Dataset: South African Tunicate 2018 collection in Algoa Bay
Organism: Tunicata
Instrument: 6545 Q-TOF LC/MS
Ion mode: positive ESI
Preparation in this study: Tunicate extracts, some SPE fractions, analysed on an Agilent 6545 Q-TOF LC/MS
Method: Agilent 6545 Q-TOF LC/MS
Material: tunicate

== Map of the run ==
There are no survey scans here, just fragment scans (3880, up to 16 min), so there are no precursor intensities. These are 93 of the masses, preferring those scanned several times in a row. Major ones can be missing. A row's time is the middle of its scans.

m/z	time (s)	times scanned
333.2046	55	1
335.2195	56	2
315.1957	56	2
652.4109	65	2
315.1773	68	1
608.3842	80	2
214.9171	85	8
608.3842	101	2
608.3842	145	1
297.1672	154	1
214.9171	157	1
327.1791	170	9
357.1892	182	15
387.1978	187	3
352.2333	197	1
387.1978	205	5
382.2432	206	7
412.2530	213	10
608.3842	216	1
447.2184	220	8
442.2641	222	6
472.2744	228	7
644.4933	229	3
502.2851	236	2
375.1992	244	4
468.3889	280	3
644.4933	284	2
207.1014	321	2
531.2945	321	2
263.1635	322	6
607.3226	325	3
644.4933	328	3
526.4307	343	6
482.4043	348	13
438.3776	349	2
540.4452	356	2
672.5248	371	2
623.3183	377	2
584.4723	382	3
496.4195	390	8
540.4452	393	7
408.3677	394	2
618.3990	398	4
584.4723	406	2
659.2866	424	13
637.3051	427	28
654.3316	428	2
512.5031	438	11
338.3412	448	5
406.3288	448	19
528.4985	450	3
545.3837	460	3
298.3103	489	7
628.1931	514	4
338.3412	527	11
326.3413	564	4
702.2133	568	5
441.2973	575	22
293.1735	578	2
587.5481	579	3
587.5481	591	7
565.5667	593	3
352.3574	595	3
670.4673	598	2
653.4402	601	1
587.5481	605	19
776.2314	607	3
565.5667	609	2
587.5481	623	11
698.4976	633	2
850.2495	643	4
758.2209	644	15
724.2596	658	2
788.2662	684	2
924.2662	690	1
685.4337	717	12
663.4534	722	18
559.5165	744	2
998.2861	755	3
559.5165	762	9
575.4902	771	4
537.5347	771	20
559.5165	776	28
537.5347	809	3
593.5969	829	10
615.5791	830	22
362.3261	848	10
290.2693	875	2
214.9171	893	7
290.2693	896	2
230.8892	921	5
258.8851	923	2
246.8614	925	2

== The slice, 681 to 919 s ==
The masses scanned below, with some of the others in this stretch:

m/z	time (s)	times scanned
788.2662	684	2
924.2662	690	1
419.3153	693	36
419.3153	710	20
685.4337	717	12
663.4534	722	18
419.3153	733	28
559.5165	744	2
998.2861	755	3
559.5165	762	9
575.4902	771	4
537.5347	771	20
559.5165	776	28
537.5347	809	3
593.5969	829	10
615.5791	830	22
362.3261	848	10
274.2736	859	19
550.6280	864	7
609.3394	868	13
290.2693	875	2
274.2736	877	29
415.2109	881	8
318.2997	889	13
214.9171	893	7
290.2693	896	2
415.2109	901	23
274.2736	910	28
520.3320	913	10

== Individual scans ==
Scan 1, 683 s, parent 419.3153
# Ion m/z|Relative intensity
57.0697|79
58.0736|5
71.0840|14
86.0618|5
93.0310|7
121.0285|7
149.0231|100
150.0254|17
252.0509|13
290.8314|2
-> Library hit: Diisononyl phthalate; C26H42O4; [M+H]+; CC(C)CCCCCCOC(=O)c1ccccc1C(=O)OCCCCCCC(C)C. Regioisomers cannot be ruled out by MS2.
Fragment ions: m/z 149.0231 C8H5O3+; m/z 121.0285 C7H5O2+; m/z 57.0697 C4H9+

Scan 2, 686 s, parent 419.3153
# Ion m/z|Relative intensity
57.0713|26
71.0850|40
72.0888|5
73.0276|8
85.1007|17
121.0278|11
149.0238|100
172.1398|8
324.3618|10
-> C26H42O4, seen as [M+H]+. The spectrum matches Diisononyl phthalate, CC(C)CCCCCCOC(=O)c1ccccc1C(=O)OCCCCCCC(C)C (MSI level 2). Stereochemistry is not determined.
Fragment ions: m/z 149.0238 C8H5O3+; m/z 121.0278 C7H5O2+; m/z 85.1007 C6H13+; m/z 71.0850 C5H11+

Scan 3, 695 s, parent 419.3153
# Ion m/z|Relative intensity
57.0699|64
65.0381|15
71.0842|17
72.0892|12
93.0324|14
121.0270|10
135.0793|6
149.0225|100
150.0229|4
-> Neutral formula C26H42O4 ([M+H]+); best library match Diisononyl phthalate, SMILES CC(C)CCCCCCOC(=O)c1ccccc1C(=O)OCCCCCCC(C)C. Isomers are not excluded.
Fragment ions: m/z 149.0225 C8H5O3+; m/z 65.0381 C5H5+; m/z 57.0699 C4H9+

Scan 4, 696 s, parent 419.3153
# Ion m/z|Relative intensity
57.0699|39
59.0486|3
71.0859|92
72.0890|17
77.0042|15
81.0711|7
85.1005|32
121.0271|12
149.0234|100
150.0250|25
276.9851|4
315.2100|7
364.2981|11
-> Level 3: C26H42O4 | [M+H]+ | Diisononyl phthalate or isomer | O=C(OCCCCCCC(C)C)c1ccccc1C(=O)OCCCCCCC(C)C The isomer Maxacalcitol (C=C1C(=CC=C2CCCC3(C)C2CCC3C(C)OCCC(C)(C)O)CC(O)CC1O) fits about as well.
Fragment ions: m/z 149.0234 C8H5O3+; m/z 85.1005 C6H13+; m/z 71.0859 C5H11+; m/z 57.0699 C4H9+

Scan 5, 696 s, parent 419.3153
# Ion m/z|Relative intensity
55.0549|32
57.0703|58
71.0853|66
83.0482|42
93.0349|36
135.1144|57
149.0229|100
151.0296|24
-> Ion C26H43O4+, likely [M+H]+ of C26H42O4; structure open. Class: Benzene and substituted derivatives.
Structure candidates for C26H42O4 [M+H]+, most likely first: Diisononyl phthalate, CC(C)CCCCCCOC(=O)c1ccccc1C(=O)OCCCCCCC(C)C: 0.26; Maxacalcitol, C=C1C(=CC=C2CCCC3(C)C2CCC3C(C)OCCC(C)(C)O)CC(O)CC1O: 0.05; Octyl decyl phthalate, CCCCCCCCCCOC(=O)c1ccccc1C(=O)OCCCCCCCC: 0.04; CC(C)CCCCCCCCOC(=O)c1ccccc1C(=O)OCCCCC(C)C: 0.04; CC(C)CCCCCCCOC(=O)c1ccccc1C(=O)OCCCCCC(C)C: 0.03; other: 0.58
Fragment ions: m/z 149.0229 C8H5O3+; m/z 83.0482 C5H7O+; m/z 71.0853 C5H11+; m/z 57.0703 C4H9+; m/z 55.0549 C4H7+

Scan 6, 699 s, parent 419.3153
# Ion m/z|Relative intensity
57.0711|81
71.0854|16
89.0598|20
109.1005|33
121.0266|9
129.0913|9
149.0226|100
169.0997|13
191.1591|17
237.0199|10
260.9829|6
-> Ion C26H43O4+, likely [M+H]+ of C26H42O4; structure open. Class: Benzene and substituted derivatives.
Structure candidates for C26H42O4 [M+H]+, most likely first: Diisononyl phthalate, CC(C)CCCCCCOC(=O)c1ccccc1C(=O)OCCCCCCC(C)C: 0.27; CC(C)CCCCCCCCOC(=O)c1ccccc1C(=O)OCCCCC(C)C: 0.07; Octyl decyl phthalate, CCCCCCCCCCOC(=O)c1ccccc1C(=O)OCCCCCCCC: 0.04; CC(C)CCCCCCCOC(=O)c1ccccc1C(=O)OCCCCCC(C)C: 0.03; 2-(16-methylheptadecoxycarbonyl)benzoic acid, CC(C)CCCCCCCCCCCCCCCOC(=O)c1ccccc1C(=O)O: 0.03; other: 0.56
Fragment ions: m/z 149.0226 C8H5O3+; m/z 129.0913 C7H13O2+; m/z 109.1005 C8H13+; m/z 71.0854 C5H11+

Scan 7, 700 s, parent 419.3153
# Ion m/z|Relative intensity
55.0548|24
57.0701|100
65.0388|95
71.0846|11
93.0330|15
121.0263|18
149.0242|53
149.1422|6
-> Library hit: Diisononyl phthalate; C26H42O4; [M+H]+; CC(C)CCCCCCOC(=O)c1ccccc1C(=O)OCCCCCCC(C)C. Regioisomers cannot be ruled out by MS2.
Fragment ions: m/z 149.0242 C8H5O3+; m/z 93.0330 C6H5O+; m/z 65.0388 C5H5+; m/z 57.0701 C4H9+

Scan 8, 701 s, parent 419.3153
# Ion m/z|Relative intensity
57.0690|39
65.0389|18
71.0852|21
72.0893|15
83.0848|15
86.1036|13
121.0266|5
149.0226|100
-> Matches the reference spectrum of Diisononyl phthalate. Formula C26H42O4, ion [M+H]+, structure CC(C)CCCCCCOC(=O)c1ccccc1C(=O)OCCCCCCC(C)C. A positional isomer or stereoisomer could give the same spectrum.
Fragment ions: m/z 149.0226 C8H5O3+; m/z 71.0852 C5H11+; m/z 65.0389 C5H5+; m/z 57.0690 C4H9+

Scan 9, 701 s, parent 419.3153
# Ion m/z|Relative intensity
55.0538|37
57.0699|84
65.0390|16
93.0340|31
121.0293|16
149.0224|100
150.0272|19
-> Formula C26H42O4, ion [M+H]+. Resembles Diisononyl phthalate (CC(C)CCCCCCOC(=O)c1ccccc1C(=O)OCCCCCCC(C)C) but not peak for peak; possibly an isomer.
Fragment ions: m/z 149.0224 C8H5O3+; m/z 93.0340 C6H5O+; m/z 65.0390 C5H5+; m/z 57.0699 C4H9+

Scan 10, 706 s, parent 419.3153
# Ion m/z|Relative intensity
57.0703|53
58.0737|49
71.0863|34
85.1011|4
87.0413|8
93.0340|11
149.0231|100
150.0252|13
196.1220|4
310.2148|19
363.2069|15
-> Ion C26H43O4+, likely [M+H]+ of C26H42O4; structure open.
Fragment ions: m/z 310.2148 C18H30O4+•; m/z 149.0231 C8H5O3+; m/z 93.0340 C6H5O+; m/z 85.1011 C6H13+; m/z 71.0863 C5H11+; m/z 57.0703 C4H9+

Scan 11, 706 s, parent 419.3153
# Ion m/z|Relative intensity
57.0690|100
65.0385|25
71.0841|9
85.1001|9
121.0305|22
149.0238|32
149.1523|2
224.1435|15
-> Level 2: Diisononyl phthalate | C26H42O4 | [M+H]+ | C(CCCCC(C)C)COC(=O)c1ccccc1C(=O)OCCCCCCC(C)C Regioisomers cannot be ruled out by MS2.
Fragment ions: m/z 149.0238 C8H5O3+; m/z 65.0385 C5H5+; m/z 57.0690 C4H9+

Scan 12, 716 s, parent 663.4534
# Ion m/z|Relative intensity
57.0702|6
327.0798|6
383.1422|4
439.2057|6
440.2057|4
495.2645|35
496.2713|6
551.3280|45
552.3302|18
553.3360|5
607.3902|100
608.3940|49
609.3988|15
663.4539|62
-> Putatively Tris(2,4-di-tert-butylphenyl)phosphate (C42H63O4P, [M+H]+): CC(C)(C)c1ccc(OP(=O)(Oc2ccc(C(C)(C)C)cc2C(C)(C)C)Oc2ccc(C(C)(C)C)cc2C(C)(C)C)c(C(C)(C)C)c1 No standard was run, so an isomer is possible.
Fragment ions: m/z 663.4539 precursor; m/z 607.3902 C38H56O4P+; m/z 551.3280 C34H48O4P+; m/z 495.2645 C30H40O4P+; m/z 383.1422 C22H24O4P+

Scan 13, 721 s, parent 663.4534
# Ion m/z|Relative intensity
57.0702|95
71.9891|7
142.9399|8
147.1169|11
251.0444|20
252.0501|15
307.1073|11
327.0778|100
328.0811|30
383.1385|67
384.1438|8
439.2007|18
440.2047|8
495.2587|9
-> Ion C42H64O4P+, likely [M+H]+ of C42H63O4P; structure open.
Structure candidates for C42H63O4P [M+H]+, most likely first: Tris(2,4-di-tert-butylphenyl)phosphate, CC(C)(C)c1ccc(OP(=O)(Oc2ccc(C(C)(C)C)cc2C(C)(C)C)Oc2ccc(C(C)(C)C)cc2C(C)(C)C)c(C(C)(C)C)c1: 0.46; tris[2-(2,4,4-trimethylpentan-2-yl)phenyl] phosphate, CC(C)(C)CC(C)(C)c1ccccc1OP(=O)(Oc1ccccc1C(C)(C)CC(C)(C)C)Oc1ccccc1C(C)(C)CC(C)(C)C: 0.05; other: 0.49
Fragment ions: m/z 439.2007 C26H32O4P+; m/z 383.1385 C22H24O4P+; m/z 327.0778 C18H16O4P+; m/z 147.1169 C11H15+; m/z 57.0702 C4H9+

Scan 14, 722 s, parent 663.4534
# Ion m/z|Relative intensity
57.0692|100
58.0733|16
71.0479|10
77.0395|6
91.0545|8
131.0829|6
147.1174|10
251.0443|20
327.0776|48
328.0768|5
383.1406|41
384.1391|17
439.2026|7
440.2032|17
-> Ion C42H64O4P+, likely [M+H]+ of C42H63O4P; structure open.
Structure candidates for C42H63O4P [M+H]+, most likely first: Tris(2,4-di-tert-butylphenyl)phosphate, CC(C)(C)c1ccc(OP(=O)(Oc2ccc(C(C)(C)C)cc2C(C)(C)C)Oc2ccc(C(C)(C)C)cc2C(C)(C)C)c(C(C)(C)C)c1: 0.45; tris[2-(2,4,4-trimethylpentan-2-yl)phenyl] phosphate, CC(C)(C)CC(C)(C)c1ccccc1OP(=O)(Oc1ccccc1C(C)(C)CC(C)(C)C)Oc1ccccc1C(C)(C)CC(C)(C)C: 0.05; other: 0.50
Fragment ions: m/z 439.2026 C26H32O4P+; m/z 383.1406 C22H24O4P+; m/z 327.0776 C18H16O4P+; m/z 147.1174 C11H15+; m/z 91.0545 C7H7+; m/z 77.0395 C6H5+; m/z 57.0692 C4H9+

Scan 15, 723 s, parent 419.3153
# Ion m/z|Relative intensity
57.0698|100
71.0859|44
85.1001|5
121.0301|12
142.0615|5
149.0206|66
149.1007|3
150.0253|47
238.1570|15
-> Diisononyl phthalate, C26H42O4, [M+H]+, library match (level 2). SMILES CC(C)CCCCCCOC(=O)c1ccccc1C(=O)OCCCCCCC(C)C Stereochemistry is not determined.
Fragment ions: m/z 71.0859 C5H11+; m/z 57.0698 C4H9+

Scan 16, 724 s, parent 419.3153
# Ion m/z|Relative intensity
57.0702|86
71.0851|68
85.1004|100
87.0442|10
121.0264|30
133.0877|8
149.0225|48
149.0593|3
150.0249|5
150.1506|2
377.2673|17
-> Putatively Diisononyl phthalate (C26H42O4, [M+H]+): C(CCCCCOC(=O)c1ccccc1C(=O)OCCCCCCC(C)C)C(C)C A positional isomer or stereoisomer could give the same spectrum.
Fragment ions: m/z 149.0225 C8H5O3+; m/z 85.1004 C6H13+; m/z 71.0851 C5H11+; m/z 57.0702 C4H9+

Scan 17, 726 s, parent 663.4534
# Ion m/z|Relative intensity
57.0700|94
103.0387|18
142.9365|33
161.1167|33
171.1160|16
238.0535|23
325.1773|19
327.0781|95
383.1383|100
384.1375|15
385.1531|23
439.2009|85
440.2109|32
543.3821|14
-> Ion C42H64O4P+, likely [M+H]+ of C42H63O4P; structure open.
Structure candidates for C42H63O4P [M+H]+, most likely first: Tris(2,4-di-tert-butylphenyl)phosphate, CC(C)(C)c1ccc(OP(=O)(Oc2ccc(C(C)(C)C)cc2C(C)(C)C)Oc2ccc(C(C)(C)C)cc2C(C)(C)C)c(C(C)(C)C)c1: 0.27; tris[2-(2,4,4-trimethylpentan-2-yl)phenyl] phosphate, CC(C)(C)CC(C)(C)c1ccccc1OP(=O)(Oc1ccccc1C(C)(C)CC(C)(C)C)Oc1ccccc1C(C)(C)CC(C)(C)C: 0.05; tris[4-(2,4,4-trimethylpentan-2-yl)phenyl] phosphate, CC(C)(C)CC(C)(C)c1ccc(OP(=O)(Oc2ccc(C(C)(C)CC(C)(C)C)cc2)Oc2ccc(C(C)(C)CC(C)(C)C)cc2)cc1: 0.03; other: 0.65
Fragment ions: m/z 440.2109 C26H33O4P+•; m/z 439.2009 C26H32O4P+; m/z 383.1383 C22H24O4P+; m/z 327.0781 C18H16O4P+; m/z 171.1160 C13H15+; m/z 57.0700 C4H9+

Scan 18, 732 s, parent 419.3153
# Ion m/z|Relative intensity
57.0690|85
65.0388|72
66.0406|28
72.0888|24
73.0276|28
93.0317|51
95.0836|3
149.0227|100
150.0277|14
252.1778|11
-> Ion C26H43O4+, likely [M+H]+ of C26H42O4; structure open.
Fragment ions: m/z 149.0227 C8H5O3+; m/z 73.0276 C3H5O2+; m/z 65.0388 C5H5+; m/z 57.0690 C4H9+

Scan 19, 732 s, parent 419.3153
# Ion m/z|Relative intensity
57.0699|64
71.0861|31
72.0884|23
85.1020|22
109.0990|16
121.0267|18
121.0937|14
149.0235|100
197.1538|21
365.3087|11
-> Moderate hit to Diisononyl phthalate, CC(C)CCCCCCOC(=O)c1ccccc1C(=O)OCCCCCCC(C)C; C26H42O4 as [M+H]+. The formula is firmer than the structure. Could also be Maxacalcitol (C=C1C(=CC=C2CCCC3(C)C2CCC3C(C)OCCC(C)(C)O)CC(O)CC1O).
Fragment ions: m/z 149.0235 C8H5O3+; m/z 85.1020 C6H13+; m/z 71.0861 C5H11+; m/z 57.0699 C4H9+

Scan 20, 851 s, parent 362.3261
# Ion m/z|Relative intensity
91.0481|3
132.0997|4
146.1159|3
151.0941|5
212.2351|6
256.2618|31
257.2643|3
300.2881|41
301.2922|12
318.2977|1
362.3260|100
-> Ion formula C20H44NO4+; adduct and structure open. This scan alone may not settle the call.

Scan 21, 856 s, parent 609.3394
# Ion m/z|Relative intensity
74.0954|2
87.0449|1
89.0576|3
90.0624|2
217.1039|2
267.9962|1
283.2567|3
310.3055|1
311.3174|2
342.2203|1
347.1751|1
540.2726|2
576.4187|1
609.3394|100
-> Tentative composition C34H50NaO8+. This scan alone may not settle the call.

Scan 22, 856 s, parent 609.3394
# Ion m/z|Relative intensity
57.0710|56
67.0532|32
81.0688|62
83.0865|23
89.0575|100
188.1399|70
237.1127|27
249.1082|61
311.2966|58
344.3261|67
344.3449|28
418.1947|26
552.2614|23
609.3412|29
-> Tentative composition C34H50NaO8+. This scan alone may not settle the call.

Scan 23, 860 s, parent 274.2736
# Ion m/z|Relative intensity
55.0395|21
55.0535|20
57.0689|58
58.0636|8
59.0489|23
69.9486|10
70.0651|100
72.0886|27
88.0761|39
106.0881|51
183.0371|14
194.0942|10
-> Ion formula C16H36NO2+; adduct and structure open. This scan alone may not settle the call.
Fragment ions: m/z 59.0489 C3H7O+; m/z 57.0689 C4H9+; m/z 55.0535 C4H7+

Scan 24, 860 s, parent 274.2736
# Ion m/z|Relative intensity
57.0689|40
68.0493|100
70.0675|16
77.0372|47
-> Ion C16H36NO2+, likely [M+H]+ of C16H35NO2; structure open.
Fragment ions: m/z 68.0493 C4H6N+; m/z 57.0689 C4H9+

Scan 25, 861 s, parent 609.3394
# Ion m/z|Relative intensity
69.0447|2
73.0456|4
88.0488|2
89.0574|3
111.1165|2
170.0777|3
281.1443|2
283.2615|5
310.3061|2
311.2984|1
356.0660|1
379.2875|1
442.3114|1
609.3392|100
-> Tentative composition C34H50NaO8+. This scan alone may not settle the call.

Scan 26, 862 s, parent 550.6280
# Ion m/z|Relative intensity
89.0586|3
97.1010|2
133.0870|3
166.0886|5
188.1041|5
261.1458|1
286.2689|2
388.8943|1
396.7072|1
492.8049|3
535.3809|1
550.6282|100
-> Tentative composition C38H80N+.

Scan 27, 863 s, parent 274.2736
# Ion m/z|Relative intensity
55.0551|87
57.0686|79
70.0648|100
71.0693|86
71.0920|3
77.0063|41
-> Ion formula C16H36NO2+; adduct and structure open. This scan alone may not settle the call.

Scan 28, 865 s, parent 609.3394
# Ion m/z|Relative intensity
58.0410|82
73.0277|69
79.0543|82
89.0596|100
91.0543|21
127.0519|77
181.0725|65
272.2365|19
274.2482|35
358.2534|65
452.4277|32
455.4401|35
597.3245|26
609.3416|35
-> Tentative composition C34H50NaO8+. This scan alone may not settle the call.
Fragment ions: m/z 609.3416 precursor; m/z 91.0543 C7H7+; m/z 79.0543 C6H7+; m/z 73.0277 C3H5O2+

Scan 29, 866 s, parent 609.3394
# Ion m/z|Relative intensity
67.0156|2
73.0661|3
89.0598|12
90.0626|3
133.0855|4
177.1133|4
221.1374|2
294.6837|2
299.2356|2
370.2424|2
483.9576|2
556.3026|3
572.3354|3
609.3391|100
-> Tentative composition C34H50NaO8+. This scan alone may not settle the call.
Fragment ions: m/z 609.3391 precursor; m/z 572.3354 C33H48O8+•; m/z 67.0156 C2H4NaO+

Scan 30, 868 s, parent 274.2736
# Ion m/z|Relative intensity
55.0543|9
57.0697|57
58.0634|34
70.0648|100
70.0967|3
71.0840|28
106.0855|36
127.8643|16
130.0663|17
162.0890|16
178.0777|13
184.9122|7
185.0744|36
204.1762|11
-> [M+H]+ of C16H35NO2; a weak lead is Lauryldiethanolamine, CCCCCCCCCCCCN(CCO)CCO or something close to it.
Structure candidates, most likely first: Lauryldiethanolamine, CCCCCCCCCCCCN(CCO)CCO as [M+H]+: 0.44; Ethyl myristate, CCCCCCCCCCCCCC(=O)OCC as [M+NH4]+: 0.12; other: 0.44
Fragment ions: m/z 106.0855 C4H12NO2+; m/z 70.0648 C4H8N+; m/z 57.0697 C4H9+; m/z 55.0543 C4H7+

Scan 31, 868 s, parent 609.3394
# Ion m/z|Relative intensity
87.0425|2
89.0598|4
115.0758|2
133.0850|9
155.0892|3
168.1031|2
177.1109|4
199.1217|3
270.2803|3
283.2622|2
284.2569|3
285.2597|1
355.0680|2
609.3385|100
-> Tentative composition C34H50NaO8+. This scan alone may not settle the call.

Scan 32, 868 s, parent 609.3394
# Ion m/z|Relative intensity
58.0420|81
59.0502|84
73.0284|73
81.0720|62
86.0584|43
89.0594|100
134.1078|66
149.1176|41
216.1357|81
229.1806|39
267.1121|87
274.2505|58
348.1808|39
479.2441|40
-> Tentative composition C34H50NaO8+. This scan alone may not settle the call.

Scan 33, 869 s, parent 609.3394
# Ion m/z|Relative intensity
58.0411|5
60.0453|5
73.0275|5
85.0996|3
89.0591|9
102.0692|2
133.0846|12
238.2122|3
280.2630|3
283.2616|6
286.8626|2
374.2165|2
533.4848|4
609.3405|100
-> Tentative composition C34H50NaO8+. Another ion of the same compound would help confirm this.

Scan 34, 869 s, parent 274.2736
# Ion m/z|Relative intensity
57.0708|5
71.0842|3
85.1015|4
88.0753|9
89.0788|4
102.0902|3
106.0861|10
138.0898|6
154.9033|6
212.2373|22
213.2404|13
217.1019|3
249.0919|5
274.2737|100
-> Likely Lauryldiethanolamine, CCCCCCCCCCCCN(CCO)CCO or a close isomer (C16H35NO2, [M+H]+). This scan alone may not settle the call.
Structure candidates, most likely first: Lauryldiethanolamine, CCCCCCCCCCCCN(CCO)CCO as [M+H]+: 0.39; Palmitic acid, CCCCCCCCCCCCCCCC(=O)O as [M+NH4]+: 0.05; other: 0.56
Fragment ions: m/z 274.2737 precursor; m/z 212.2373 C14H30N+; m/z 106.0861 C4H12NO2+; m/z 88.0753 C4H10NO+; m/z 85.1015 C6H13+; m/z 57.0708 C4H9+

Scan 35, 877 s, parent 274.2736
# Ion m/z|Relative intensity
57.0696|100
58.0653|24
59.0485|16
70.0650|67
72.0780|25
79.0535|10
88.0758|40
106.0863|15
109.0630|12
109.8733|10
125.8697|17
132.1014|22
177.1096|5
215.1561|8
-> Ion formula C16H36NO2+; adduct and structure open.
Fragment ions: m/z 79.0535 C6H7+; m/z 59.0485 C3H7O+; m/z 57.0696 C4H9+

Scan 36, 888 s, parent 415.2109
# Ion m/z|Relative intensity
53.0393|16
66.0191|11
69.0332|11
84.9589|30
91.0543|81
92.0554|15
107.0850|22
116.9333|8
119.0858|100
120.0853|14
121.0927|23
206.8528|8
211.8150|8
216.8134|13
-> Ion formula C24H31O6+; adduct and structure open.
Structure candidates, most likely first: Schizandrin, COc1cc2c(c(OC)c1OC)-c1c(cc(OC)c(OC)c1OC)CC(C)(O)C(C)C2 as [M+H-H2O]+: 0.17; CCc1ccc(C2OC3COC(c4ccc(CC)cc4)OC3C(C(O)CO)O2)cc1 as [M+H]+: 0.06; other: 0.77
Fragment ions: m/z 119.0858 C9H11+; m/z 107.0850 C8H11+; m/z 91.0543 C7H7+; m/z 69.0332 C4H5O+; m/z 53.0393 C4H5+

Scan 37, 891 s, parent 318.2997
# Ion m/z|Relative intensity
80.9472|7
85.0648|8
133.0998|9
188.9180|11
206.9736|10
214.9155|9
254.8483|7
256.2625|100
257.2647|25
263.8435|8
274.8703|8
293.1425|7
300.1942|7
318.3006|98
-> Ion formula C18H40NO3+; adduct and structure open.
Structure candidates, most likely first: dodecyl-tris(2-hydroxyethyl)azanium, CCCCCCCCCCCC[N+](CCO)(CCO)CCO as [M]+: 0.06; 1-[2-hydroxyethyl(2-hydroxyoctyl)amino]octan-2-ol, CCCCCCC(O)CN(CCO)CC(O)CCCCCC as [M+H]+: 0.05; other: 0.89
Fragment ions: m/z 318.3006 precursor; m/z 256.2625 C16H34NO+; m/z 85.0648 C5H9O+

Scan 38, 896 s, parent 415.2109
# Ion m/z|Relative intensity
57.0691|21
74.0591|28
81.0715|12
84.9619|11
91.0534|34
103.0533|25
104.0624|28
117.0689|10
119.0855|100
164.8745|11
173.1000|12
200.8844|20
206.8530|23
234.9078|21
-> Ion formula C24H31O6+; adduct and structure open.
Structure candidates, most likely first: Schizandrin, COc1cc2c(c(OC)c1OC)-c1c(cc(OC)c(OC)c1OC)CC(C)(O)C(C)C2 as [M+H-H2O]+: 0.18; CCc1ccc(C2OC3COC(c4ccc(CC)cc4)OC3C(C(O)CO)O2)cc1 as [M+H]+: 0.07; other: 0.75
Fragment ions: m/z 119.0855 C9H11+; m/z 117.0689 C9H9+; m/z 104.0624 C8H8+•; m/z 103.0533 C8H7+; m/z 91.0534 C7H7+; m/z 57.0691 C4H9+

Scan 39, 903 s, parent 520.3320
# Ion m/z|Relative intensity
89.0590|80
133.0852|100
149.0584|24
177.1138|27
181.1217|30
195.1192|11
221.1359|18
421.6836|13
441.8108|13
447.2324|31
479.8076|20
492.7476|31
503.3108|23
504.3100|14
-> Ion formula C22H50NO12+; adduct and structure open.
Fragment ions: m/z 181.1217 C11H17O2+; m/z 177.1138 C11H15NO+•; m/z 133.0852 C6H13O3+; m/z 89.0590 C4H9O2+

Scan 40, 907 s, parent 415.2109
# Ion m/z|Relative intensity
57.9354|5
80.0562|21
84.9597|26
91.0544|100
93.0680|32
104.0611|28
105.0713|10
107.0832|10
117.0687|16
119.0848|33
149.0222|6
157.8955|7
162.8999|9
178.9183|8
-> Ion formula C24H31O6+; adduct and structure open.
Fragment ions: m/z 119.0848 C9H11+; m/z 104.0611 C8H8+•; m/z 91.0544 C7H7+

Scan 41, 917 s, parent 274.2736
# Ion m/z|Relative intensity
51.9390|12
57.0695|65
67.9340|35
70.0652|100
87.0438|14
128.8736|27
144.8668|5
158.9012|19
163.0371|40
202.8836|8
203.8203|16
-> Ion formula C16H36NO2+; adduct and structure open.
Fragment ions: m/z 87.0438 C4H7O2+; m/z 57.0695 C4H9+

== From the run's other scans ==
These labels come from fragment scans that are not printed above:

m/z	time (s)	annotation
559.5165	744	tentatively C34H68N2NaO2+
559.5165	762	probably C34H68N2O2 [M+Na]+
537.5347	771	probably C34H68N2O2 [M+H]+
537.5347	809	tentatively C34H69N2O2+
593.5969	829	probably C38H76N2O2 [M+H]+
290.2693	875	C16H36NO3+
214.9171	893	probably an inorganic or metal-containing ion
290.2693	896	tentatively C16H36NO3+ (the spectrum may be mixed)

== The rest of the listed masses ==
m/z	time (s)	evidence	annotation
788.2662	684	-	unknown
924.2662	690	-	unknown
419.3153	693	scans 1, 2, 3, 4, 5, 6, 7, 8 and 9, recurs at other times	putatively Diisononyl phthalate or an isomer, C26H42O4 [M+H]+, usually a lab contaminant (perhaps background, or a peak's tail)
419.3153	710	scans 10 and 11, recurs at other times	putatively Diisononyl phthalate or an isomer, C26H42O4 [M+H]+, usually a lab contaminant (perhaps background, or a peak's tail)
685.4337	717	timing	probably [M+Na]+ of the molecule that gives 663.4534 (putatively Tris(2,4-di-tert-butylphenyl)phosphate), usually a lab contaminant
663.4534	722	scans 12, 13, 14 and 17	putatively Tris(2,4-di-tert-butylphenyl)phosphate, C42H63O4P [M+H]+, usually a lab contaminant
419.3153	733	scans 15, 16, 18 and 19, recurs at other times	putatively Diisononyl phthalate or an isomer, C26H42O4 [M+H]+, usually a lab contaminant (perhaps background, or a peak's tail)
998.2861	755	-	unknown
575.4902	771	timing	probably [M+K]+ of the molecule that gives 537.5347 (C34H68N2O2)
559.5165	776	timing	probably [M+Na]+ of the molecule that gives 537.5347 (C34H68N2O2)
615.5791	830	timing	probably [M+Na]+ of the molecule that gives 593.5969 (C38H76N2O2)
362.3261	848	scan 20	probably C20H44NO4+
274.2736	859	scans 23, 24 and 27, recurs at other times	probably C16H35NO2 [M+H]+ (perhaps background, or a peak's tail)
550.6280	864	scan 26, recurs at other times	tentatively C38H80N+ (perhaps background, or a peak's tail)
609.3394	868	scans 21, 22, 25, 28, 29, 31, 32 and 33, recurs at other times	tentatively C34H50NaO8+ (perhaps background, or a peak's tail)
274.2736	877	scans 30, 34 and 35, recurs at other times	likely Lauryldiethanolamine or an isomer, C16H35NO2 [M+H]+, usually a lab contaminant (perhaps background, or a peak's tail)
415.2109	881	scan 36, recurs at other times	C24H31O6+ (perhaps background, or a peak's tail)
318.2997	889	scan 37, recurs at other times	C18H40NO3+ (perhaps background, or a peak's tail)
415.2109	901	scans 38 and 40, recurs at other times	C24H31O6+ (perhaps background, or a peak's tail)
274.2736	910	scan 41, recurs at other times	C16H36NO2+ (perhaps background, or a peak's tail)
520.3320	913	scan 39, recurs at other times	C22H50NO12+ (perhaps background, or a peak's tail)

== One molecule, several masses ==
- At 722 s, 2 masses probably come from one molecule, putatively Tris(2,4-di-tert-butylphenyl)phosphate (C42H63O4P), usually a lab contaminant: 663.4534 [M+H]+ and 685.4337 [M+Na]+.
- At 771 s, 3 masses probably come from one molecule, C34H68N2O2: 537.5347 [M+H]+, 559.5165 [M+Na]+ and 575.4902 [M+K]+.
- At 829 s, 2 masses probably come from one molecule, C38H76N2O2: 593.5969 [M+H]+ and 615.5791 [M+Na]+.